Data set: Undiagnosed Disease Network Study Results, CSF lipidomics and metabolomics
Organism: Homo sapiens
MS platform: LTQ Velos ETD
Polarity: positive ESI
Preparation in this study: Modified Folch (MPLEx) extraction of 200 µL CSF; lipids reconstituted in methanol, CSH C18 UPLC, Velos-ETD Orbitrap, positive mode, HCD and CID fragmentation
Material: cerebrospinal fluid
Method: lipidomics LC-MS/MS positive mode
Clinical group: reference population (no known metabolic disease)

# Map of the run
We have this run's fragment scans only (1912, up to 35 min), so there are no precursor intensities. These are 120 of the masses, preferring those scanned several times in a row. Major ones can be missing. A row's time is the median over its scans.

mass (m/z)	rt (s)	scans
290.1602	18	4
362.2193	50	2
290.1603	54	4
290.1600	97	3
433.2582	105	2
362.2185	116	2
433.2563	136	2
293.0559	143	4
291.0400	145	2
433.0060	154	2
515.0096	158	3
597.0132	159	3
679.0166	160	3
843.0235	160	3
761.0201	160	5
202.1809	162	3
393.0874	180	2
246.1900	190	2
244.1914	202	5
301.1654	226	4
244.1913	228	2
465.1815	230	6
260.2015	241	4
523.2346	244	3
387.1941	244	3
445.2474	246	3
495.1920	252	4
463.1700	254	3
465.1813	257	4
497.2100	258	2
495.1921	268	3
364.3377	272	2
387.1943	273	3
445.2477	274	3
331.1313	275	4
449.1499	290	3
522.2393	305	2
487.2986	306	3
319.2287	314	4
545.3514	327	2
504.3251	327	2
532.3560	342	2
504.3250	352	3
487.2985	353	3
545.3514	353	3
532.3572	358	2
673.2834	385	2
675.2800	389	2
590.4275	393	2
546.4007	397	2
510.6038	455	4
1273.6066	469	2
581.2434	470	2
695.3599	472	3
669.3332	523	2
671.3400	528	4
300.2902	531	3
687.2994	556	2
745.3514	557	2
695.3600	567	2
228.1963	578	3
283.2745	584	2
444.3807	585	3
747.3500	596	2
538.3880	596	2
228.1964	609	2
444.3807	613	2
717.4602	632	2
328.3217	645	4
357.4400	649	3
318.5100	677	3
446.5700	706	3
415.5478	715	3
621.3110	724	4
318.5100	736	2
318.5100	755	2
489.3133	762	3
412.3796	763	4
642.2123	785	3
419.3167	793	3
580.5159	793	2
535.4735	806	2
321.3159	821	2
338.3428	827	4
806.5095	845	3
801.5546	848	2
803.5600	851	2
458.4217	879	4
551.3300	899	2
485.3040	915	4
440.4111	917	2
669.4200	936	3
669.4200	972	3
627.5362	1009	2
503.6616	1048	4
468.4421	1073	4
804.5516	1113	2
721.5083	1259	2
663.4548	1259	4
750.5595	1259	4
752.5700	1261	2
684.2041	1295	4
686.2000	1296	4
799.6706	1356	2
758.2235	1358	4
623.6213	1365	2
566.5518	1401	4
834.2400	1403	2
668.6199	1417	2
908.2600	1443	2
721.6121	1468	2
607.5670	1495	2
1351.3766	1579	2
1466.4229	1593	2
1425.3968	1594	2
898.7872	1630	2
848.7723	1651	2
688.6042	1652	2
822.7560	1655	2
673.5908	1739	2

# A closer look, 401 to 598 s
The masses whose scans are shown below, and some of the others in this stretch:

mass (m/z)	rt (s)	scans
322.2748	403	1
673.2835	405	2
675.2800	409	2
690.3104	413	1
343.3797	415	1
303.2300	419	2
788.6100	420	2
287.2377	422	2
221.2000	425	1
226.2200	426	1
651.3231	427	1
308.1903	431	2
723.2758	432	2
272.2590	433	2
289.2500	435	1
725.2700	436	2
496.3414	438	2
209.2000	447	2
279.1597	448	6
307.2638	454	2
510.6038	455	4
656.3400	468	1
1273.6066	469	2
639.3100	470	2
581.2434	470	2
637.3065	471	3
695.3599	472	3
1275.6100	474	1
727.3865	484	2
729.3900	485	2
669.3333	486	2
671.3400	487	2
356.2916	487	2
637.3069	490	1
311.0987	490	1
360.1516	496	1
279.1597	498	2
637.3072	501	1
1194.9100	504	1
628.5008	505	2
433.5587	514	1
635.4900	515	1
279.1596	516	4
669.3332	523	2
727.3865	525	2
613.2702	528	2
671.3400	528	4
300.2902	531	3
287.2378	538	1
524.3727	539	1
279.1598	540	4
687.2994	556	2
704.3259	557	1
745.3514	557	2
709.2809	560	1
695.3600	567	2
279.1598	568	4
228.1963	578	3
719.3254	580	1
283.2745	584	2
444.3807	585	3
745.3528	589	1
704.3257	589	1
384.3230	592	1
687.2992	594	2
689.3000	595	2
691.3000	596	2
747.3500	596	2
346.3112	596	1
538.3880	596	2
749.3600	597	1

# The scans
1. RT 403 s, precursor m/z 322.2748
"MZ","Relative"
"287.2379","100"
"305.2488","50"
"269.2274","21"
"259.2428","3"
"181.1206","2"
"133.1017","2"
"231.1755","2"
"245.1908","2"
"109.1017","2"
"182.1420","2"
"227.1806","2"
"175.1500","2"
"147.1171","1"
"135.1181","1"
Level 3: related to the [M+NH4]+ ion of Oxandrolone, CC12COC(=O)CC1CCC1C2CCC2(C)C1CCC2(C)O, with +CH2 -O (-1.9793 Da). Likely C20H32O2, observed as [M+NH4]+. Treat the relationship as a lead only.
Peak formulas, by exact mass: 109.1017 = C8H13+; 133.1017 = C10H13+; 135.1181 = C10H15+; 269.2274 = C20H29+; 287.2379 = C20H31O+; 305.2488 = C20H33O2+

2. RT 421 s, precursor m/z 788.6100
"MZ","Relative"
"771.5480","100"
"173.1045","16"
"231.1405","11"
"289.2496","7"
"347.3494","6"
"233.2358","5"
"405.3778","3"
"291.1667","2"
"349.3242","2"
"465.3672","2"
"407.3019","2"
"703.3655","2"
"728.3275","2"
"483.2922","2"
Best ion formula, uncertain: C40H86NO13+. A better scan would help confirm this. Much of the strong signal is not assigned to this ion.

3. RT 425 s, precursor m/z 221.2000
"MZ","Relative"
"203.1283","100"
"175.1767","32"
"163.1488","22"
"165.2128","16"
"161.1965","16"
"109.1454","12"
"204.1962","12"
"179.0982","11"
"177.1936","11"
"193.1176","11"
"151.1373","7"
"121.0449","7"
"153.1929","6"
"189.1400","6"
By mass alone: 163.1488 C12H19+. No formula scored well. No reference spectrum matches.

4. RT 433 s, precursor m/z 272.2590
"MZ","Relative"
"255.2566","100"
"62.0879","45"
The ion is C16H34NO2+. (p = 0.97)

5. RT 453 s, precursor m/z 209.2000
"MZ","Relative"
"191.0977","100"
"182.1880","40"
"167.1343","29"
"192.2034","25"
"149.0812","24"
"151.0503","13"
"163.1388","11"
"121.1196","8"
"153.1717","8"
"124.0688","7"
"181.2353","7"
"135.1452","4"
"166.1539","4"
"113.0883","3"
No formula scored well. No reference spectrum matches.

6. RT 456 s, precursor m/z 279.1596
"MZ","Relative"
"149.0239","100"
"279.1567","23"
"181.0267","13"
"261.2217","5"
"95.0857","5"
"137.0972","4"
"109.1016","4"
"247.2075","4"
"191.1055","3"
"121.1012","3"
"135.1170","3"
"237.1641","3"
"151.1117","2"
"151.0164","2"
C16H23O4+; most likely C16H22O4 as [M+H]+. No structure assigned. (p = 0.95). Likely class: Benzene and substituted derivatives.
Peak formulas, by exact mass: 95.0857 = C7H11+; 109.1016 = C8H13+; 137.0972 = C9H13O+; 149.0239 = C8H5O3+

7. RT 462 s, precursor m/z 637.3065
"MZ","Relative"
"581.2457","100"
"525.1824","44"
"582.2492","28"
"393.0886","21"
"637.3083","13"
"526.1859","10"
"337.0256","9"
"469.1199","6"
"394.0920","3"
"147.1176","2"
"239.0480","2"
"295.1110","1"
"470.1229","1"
Best ion formula, uncertain: C33H51O8P2+. (p = 0.58).
Peak formulas, by exact mass: 337.0256 = C11H15O8P2+; 393.0886 = C15H23O8P2+; 469.1199 = C21H27O8P2+; 525.1824 = C25H35O8P2+; 581.2457 = C29H43O8P2+; 637.3083 = precursor
Structure candidates for C33H50O8P2 [M+H]+, most likely first: CC(C)(C)c1ccc(OP2(=O)OCC3(CO2)COP(=O)(Oc2ccc(C(C)(C)C)cc2C(C)(C)C)OC3)c(C(C)(C)C)c1: 0.47; something else: 0.53

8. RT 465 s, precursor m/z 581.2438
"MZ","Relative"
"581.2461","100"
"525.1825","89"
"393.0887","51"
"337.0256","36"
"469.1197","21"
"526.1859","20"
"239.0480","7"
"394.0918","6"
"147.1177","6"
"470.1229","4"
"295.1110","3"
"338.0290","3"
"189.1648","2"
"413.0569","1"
Losses from the precursor: C4H8 to 525.1825. By mass alone: 147.1177 C11H15+. No formula scored well. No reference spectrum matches.

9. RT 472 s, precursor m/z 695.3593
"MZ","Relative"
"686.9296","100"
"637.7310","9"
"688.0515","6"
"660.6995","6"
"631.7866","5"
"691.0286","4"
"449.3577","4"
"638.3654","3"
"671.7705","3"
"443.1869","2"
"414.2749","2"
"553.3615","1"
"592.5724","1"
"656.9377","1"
Best ion formula, uncertain: C35H57N2O8P2+. This ion alone may not settle the call. Much of the strong signal is not assigned to this ion.

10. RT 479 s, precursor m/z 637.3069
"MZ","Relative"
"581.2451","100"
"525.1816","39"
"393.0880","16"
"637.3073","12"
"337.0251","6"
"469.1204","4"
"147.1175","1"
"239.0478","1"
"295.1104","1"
Best ion formula, uncertain: C33H51O8P2+. This ion alone may not settle the call. (p = 0.73).
Peak formulas, by exact mass: 337.0251 = C11H15O8P2+; 393.0880 = C15H23O8P2+; 469.1204 = C21H27O8P2+; 525.1816 = C25H35O8P2+; 581.2451 = C29H43O8P2+; 637.3073 = precursor

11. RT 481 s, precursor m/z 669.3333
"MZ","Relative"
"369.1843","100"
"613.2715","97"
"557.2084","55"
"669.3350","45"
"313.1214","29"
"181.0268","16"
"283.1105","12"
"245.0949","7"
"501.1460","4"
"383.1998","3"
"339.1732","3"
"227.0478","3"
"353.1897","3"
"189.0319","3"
Losses from the precursor: C4H8 to 613.2715. Candidate ion formulas, none certain: C34H55O9P2+ 0.20. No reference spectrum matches.

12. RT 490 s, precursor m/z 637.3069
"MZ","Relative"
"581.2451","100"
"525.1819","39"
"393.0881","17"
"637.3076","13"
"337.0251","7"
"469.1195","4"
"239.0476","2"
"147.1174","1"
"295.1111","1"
Best ion formula, uncertain: C33H51O8P2+. This ion alone may not settle the call. (p = 0.70).
Peak formulas, by exact mass: 337.0251 = C11H15O8P2+; 393.0881 = C15H23O8P2+; 469.1195 = C21H27O8P2+; 525.1819 = C25H35O8P2+; 581.2451 = C29H43O8P2+; 637.3076 = precursor

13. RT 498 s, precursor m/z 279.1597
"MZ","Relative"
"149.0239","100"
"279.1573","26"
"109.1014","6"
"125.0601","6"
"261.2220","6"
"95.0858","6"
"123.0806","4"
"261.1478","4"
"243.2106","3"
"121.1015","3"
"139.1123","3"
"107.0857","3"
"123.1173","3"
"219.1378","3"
C16H23O4+; most likely C16H22O4 as [M+H]+. No structure assigned. (p = 0.95). Likely class: Benzene and substituted derivatives.
Peak formulas, by exact mass: 95.0858 = C7H11+; 109.1014 = C8H13+; 123.0806 = C8H11O+; 125.0601 = C7H9O2+; 149.0239 = C8H5O3+; 279.1573 = precursor

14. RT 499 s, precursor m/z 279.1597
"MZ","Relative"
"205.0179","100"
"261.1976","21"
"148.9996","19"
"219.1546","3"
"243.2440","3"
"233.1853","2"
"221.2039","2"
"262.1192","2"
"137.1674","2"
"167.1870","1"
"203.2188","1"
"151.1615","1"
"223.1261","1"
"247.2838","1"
The ion is C16H23O4+. A better scan would help confirm this. Much of the strong signal is not assigned to this ion.

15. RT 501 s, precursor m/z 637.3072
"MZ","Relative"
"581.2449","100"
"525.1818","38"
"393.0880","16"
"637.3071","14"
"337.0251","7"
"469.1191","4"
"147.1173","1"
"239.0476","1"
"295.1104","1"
Losses from the precursor: C4H8 to 581.2449. Candidate ion formulas, none certain: C29H49O15+ 0.81. The first would be C29H48O15 as [M+H]+. If C29H49O15+: assigned ions: 581.2449 C25H41O15+, 525.1818 C21H33O15+, 469.1191 C17H25O15+, 393.0880 C11H21O15+. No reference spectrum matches.

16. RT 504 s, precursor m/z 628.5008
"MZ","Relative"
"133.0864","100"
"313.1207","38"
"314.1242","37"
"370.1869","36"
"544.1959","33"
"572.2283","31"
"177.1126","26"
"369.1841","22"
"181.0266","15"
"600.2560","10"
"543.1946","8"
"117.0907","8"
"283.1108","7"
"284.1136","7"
C32H70NO10+; most likely C32H66O10 as [M+NH4]+. No structure assigned.

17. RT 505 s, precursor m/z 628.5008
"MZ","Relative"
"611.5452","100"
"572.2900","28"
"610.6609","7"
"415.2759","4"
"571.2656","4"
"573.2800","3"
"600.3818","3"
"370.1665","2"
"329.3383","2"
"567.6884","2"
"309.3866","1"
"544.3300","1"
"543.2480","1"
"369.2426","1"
Best ion formula, uncertain: C32H70NO10+. A better scan would help confirm this. Much of the strong signal is not assigned to this ion.

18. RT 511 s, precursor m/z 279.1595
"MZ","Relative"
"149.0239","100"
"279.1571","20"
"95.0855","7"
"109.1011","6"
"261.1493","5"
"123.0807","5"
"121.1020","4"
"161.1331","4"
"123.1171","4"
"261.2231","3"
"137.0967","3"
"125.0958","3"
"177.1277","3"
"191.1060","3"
C16H23O4+; most likely C16H22O4 as [M+H]+. No structure assigned. (p = 0.95). Likely class: Benzene and substituted derivatives.
Peak formulas, by exact mass: 95.0855 = C7H11+; 109.1011 = C8H13+; 121.1020 = C9H13+; 123.0807 = C8H11O+; 149.0239 = C8H5O3+; 161.1331 = C12H17+; 261.1493 = C16H21O3+; 279.1571 = precursor

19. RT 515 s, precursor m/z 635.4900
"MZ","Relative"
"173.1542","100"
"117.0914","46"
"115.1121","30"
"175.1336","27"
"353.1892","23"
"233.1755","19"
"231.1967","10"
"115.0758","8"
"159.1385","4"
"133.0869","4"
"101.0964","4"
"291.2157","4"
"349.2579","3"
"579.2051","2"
By mass alone: 173.1542 C10H21O2+, 117.0914 C6H13O2+, 115.1121 C7H15O+, 115.0758 C6H11O2+. No formula scored well. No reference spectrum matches.

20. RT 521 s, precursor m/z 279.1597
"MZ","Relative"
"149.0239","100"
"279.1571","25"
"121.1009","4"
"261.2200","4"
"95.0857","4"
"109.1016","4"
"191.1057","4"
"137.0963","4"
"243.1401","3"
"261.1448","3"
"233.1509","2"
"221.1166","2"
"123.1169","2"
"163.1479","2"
Tentatively Dibutyl phthalate, CCCCOC(=O)c1ccccc1C(=O)OCCCC or a related isomer (C16H22O4, [M+H]+). (p = 0.50). Likely class: Benzene and substituted derivatives.
Peak formulas, by exact mass: 95.0857 = C7H11+; 121.1009 = C9H13+; 149.0239 = C8H5O3+; 279.1571 = precursor

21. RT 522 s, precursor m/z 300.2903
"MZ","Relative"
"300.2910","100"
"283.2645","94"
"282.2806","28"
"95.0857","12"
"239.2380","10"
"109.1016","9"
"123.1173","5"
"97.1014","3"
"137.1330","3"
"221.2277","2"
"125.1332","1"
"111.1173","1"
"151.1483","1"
[M+H]+ of C18H37NO2; probably Palmitoylethanolamide, CCCCCCCCCCCCCCCC(=O)NCCO or a near isomer. (p = 0.74). Likely class: Organonitrogen compounds.
Peak formulas, by exact mass: 95.0857 = C7H11+; 109.1016 = C8H13+; 123.1173 = C9H15+; 239.2380 = C16H31O+; 282.2806 = C18H36NO+; 283.2645 = C18H35O2+; 300.2910 = precursor

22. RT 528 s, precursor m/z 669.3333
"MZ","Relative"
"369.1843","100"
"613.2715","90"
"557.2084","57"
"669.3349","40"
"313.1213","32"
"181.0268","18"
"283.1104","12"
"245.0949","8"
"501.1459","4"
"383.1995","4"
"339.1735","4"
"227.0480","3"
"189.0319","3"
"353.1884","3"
Losses from the precursor: C4H8 to 613.2715. Candidate ion formulas, none certain: C34H55O9P2+ 0.20. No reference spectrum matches.

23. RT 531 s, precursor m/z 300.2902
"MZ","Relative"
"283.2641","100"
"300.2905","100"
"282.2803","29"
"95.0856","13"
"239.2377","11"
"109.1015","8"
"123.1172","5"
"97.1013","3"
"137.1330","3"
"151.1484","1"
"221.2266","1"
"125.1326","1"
[M+H]+ of C18H37NO2; probably Palmitoylethanolamide, CCCCCCCCCCCCCCCC(=O)NCCO or a near isomer. (p = 0.74). Likely class: Organonitrogen compounds.
Peak formulas, by exact mass: 95.0856 = C7H11+; 109.1015 = C8H13+; 123.1172 = C9H15+; 239.2377 = C16H31O+; 282.2803 = C18H36NO+; 283.2641 = C18H35O2+; 300.2905 = precursor

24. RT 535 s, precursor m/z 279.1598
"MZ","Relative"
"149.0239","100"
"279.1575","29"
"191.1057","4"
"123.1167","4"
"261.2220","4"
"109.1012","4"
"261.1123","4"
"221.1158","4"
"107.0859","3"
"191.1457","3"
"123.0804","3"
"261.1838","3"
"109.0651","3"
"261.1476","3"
C16H23O4+; most likely C16H22O4 as [M+H]+. No structure assigned. (p = 0.95). Likely class: Benzene and substituted derivatives.
Peak formulas, by exact mass: 149.0239 = C8H5O3+; 279.1575 = precursor

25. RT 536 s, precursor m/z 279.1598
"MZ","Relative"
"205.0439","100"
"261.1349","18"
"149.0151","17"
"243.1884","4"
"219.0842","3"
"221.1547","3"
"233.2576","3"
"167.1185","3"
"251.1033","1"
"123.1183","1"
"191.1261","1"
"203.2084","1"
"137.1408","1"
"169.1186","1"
The ion is C16H23O4+. A better scan would help confirm this. Much of the strong signal is not assigned to this ion.

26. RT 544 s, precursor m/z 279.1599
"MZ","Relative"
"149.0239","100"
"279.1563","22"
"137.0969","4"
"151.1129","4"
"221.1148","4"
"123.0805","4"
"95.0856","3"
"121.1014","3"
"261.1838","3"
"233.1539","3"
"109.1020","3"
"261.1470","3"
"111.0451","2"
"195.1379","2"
C16H23O4+; most likely C16H22O4 as [M+H]+. No structure assigned. (p = 0.95). Likely class: Benzene and substituted derivatives.
Peak formulas, by exact mass: 137.0969 = C9H13O+; 149.0239 = C8H5O3+; 151.1129 = C10H15O+

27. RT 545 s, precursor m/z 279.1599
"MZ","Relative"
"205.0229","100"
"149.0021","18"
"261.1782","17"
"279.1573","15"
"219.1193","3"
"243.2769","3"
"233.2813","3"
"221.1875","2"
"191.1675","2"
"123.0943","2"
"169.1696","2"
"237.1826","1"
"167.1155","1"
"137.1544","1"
The ion is C16H23O4+. A better scan would help confirm this. Much of the strong signal is not assigned to this ion.

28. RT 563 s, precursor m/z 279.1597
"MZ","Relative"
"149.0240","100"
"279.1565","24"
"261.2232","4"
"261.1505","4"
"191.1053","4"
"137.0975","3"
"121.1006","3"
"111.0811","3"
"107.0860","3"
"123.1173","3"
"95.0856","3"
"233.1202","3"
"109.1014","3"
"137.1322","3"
C16H23O4+; most likely C16H22O4 as [M+H]+. No structure assigned. (p = 0.95). Likely class: Benzene and substituted derivatives.
Peak formulas, by exact mass: 149.0240 = C8H5O3+

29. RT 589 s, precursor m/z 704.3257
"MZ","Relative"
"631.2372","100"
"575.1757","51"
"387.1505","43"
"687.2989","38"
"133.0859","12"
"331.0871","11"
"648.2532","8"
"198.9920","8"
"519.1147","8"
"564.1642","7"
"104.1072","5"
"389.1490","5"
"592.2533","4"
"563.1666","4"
Formula only (level 4): ion C38H44F2N5O6+; adduct uncertain.
Peak formulas, by exact mass: 104.1072 = C5H14NO+; 519.1147 = C26H17F2N4O6+; 575.1757 = C30H25F2N4O6+; 631.2372 = C34H33F2N4O6+; 687.2989 = C38H41F2N4O6+

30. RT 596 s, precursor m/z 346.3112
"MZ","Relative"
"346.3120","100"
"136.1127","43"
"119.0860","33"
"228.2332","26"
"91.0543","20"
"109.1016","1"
C23H40NO+; most likely C23H39NO as [M+H]+. No structure assigned. (p = 1.00).
Peak formulas, by exact mass: 91.0543 = C7H7+; 119.0860 = C9H11+; 136.1127 = C9H14N+; 228.2332 = C14H30NO+; 346.3120 = precursor
Structure candidates for C23H39NO [M+H]+, most likely first: N-(2-phenylpropyl)tetradecanamide, CCCCCCCCCCCCCC(=O)NCC(C)c1ccccc1: 0.08; N-[(2R)-1-phenylpropan-2-yl]tetradecanamide, CCCCCCCCCCCCCC(=O)NC(C)Cc1ccccc1 (in silico): 0.03; something else: 0.89

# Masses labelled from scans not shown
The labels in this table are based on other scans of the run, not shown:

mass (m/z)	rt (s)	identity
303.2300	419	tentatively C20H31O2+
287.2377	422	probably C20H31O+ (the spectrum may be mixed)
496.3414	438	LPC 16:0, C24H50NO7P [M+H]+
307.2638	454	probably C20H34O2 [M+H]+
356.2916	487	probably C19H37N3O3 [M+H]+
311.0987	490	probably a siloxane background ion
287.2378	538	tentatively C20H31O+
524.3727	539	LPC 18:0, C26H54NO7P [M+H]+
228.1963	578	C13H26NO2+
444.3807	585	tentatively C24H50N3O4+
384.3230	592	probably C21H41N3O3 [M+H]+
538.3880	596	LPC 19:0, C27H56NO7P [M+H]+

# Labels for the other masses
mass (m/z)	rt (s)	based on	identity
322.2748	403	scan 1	probably C20H32O2 [M+NH4]+
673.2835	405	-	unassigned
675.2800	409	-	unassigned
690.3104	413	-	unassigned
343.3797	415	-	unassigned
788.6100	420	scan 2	tentatively C40H86NO13+ (the spectrum may be mixed)
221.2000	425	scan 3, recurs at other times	unassigned (perhaps background, or a peak's tail)
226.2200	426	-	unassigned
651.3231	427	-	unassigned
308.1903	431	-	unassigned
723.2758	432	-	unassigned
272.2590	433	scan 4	C16H34NO2+
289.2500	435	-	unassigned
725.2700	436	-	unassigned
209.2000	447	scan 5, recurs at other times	unassigned (perhaps background, or a peak's tail)
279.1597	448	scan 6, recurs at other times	probably C16H22O4 [M+H]+ (perhaps background, or a peak's tail)
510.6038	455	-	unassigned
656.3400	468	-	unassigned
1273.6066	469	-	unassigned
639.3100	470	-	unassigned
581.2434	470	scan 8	unassigned
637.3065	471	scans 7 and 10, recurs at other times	tentatively C33H51O8P2+ (perhaps background, or a peak's tail)
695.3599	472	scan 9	tentatively C35H57N2O8P2+ (the spectrum may be mixed)
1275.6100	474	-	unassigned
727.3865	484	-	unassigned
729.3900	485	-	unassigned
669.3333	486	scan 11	unassigned
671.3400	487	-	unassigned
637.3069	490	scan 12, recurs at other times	tentatively C33H51O8P2+ (perhaps background, or a peak's tail)
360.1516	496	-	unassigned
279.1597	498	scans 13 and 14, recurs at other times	probably C16H22O4 [M+H]+ (perhaps background, or a peak's tail)
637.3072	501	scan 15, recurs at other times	unassigned (perhaps background, or a peak's tail)
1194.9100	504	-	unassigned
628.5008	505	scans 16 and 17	probably C32H66O10 [M+NH4]+
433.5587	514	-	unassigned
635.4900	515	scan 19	unassigned
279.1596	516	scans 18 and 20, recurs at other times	tentatively Dibutyl phthalate or an isomer, C16H22O4 [M+H]+, usually a lab contaminant (perhaps background, or a peak's tail)
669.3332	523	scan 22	unassigned
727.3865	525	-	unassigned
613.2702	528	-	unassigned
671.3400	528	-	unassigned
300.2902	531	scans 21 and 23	likely Palmitoylethanolamide or an isomer, C18H37NO2 [M+H]+
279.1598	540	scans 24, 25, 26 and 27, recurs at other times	probably C16H22O4 [M+H]+ (perhaps background, or a peak's tail)
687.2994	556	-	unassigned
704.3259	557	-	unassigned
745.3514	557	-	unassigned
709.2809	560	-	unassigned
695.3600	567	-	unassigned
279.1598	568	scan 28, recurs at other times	probably C16H22O4 [M+H]+ (perhaps background, or a peak's tail)
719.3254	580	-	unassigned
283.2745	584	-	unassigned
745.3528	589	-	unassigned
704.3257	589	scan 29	C38H44F2N5O6+
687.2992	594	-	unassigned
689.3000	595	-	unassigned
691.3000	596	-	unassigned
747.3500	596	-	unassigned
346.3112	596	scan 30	probably C23H39NO [M+H]+
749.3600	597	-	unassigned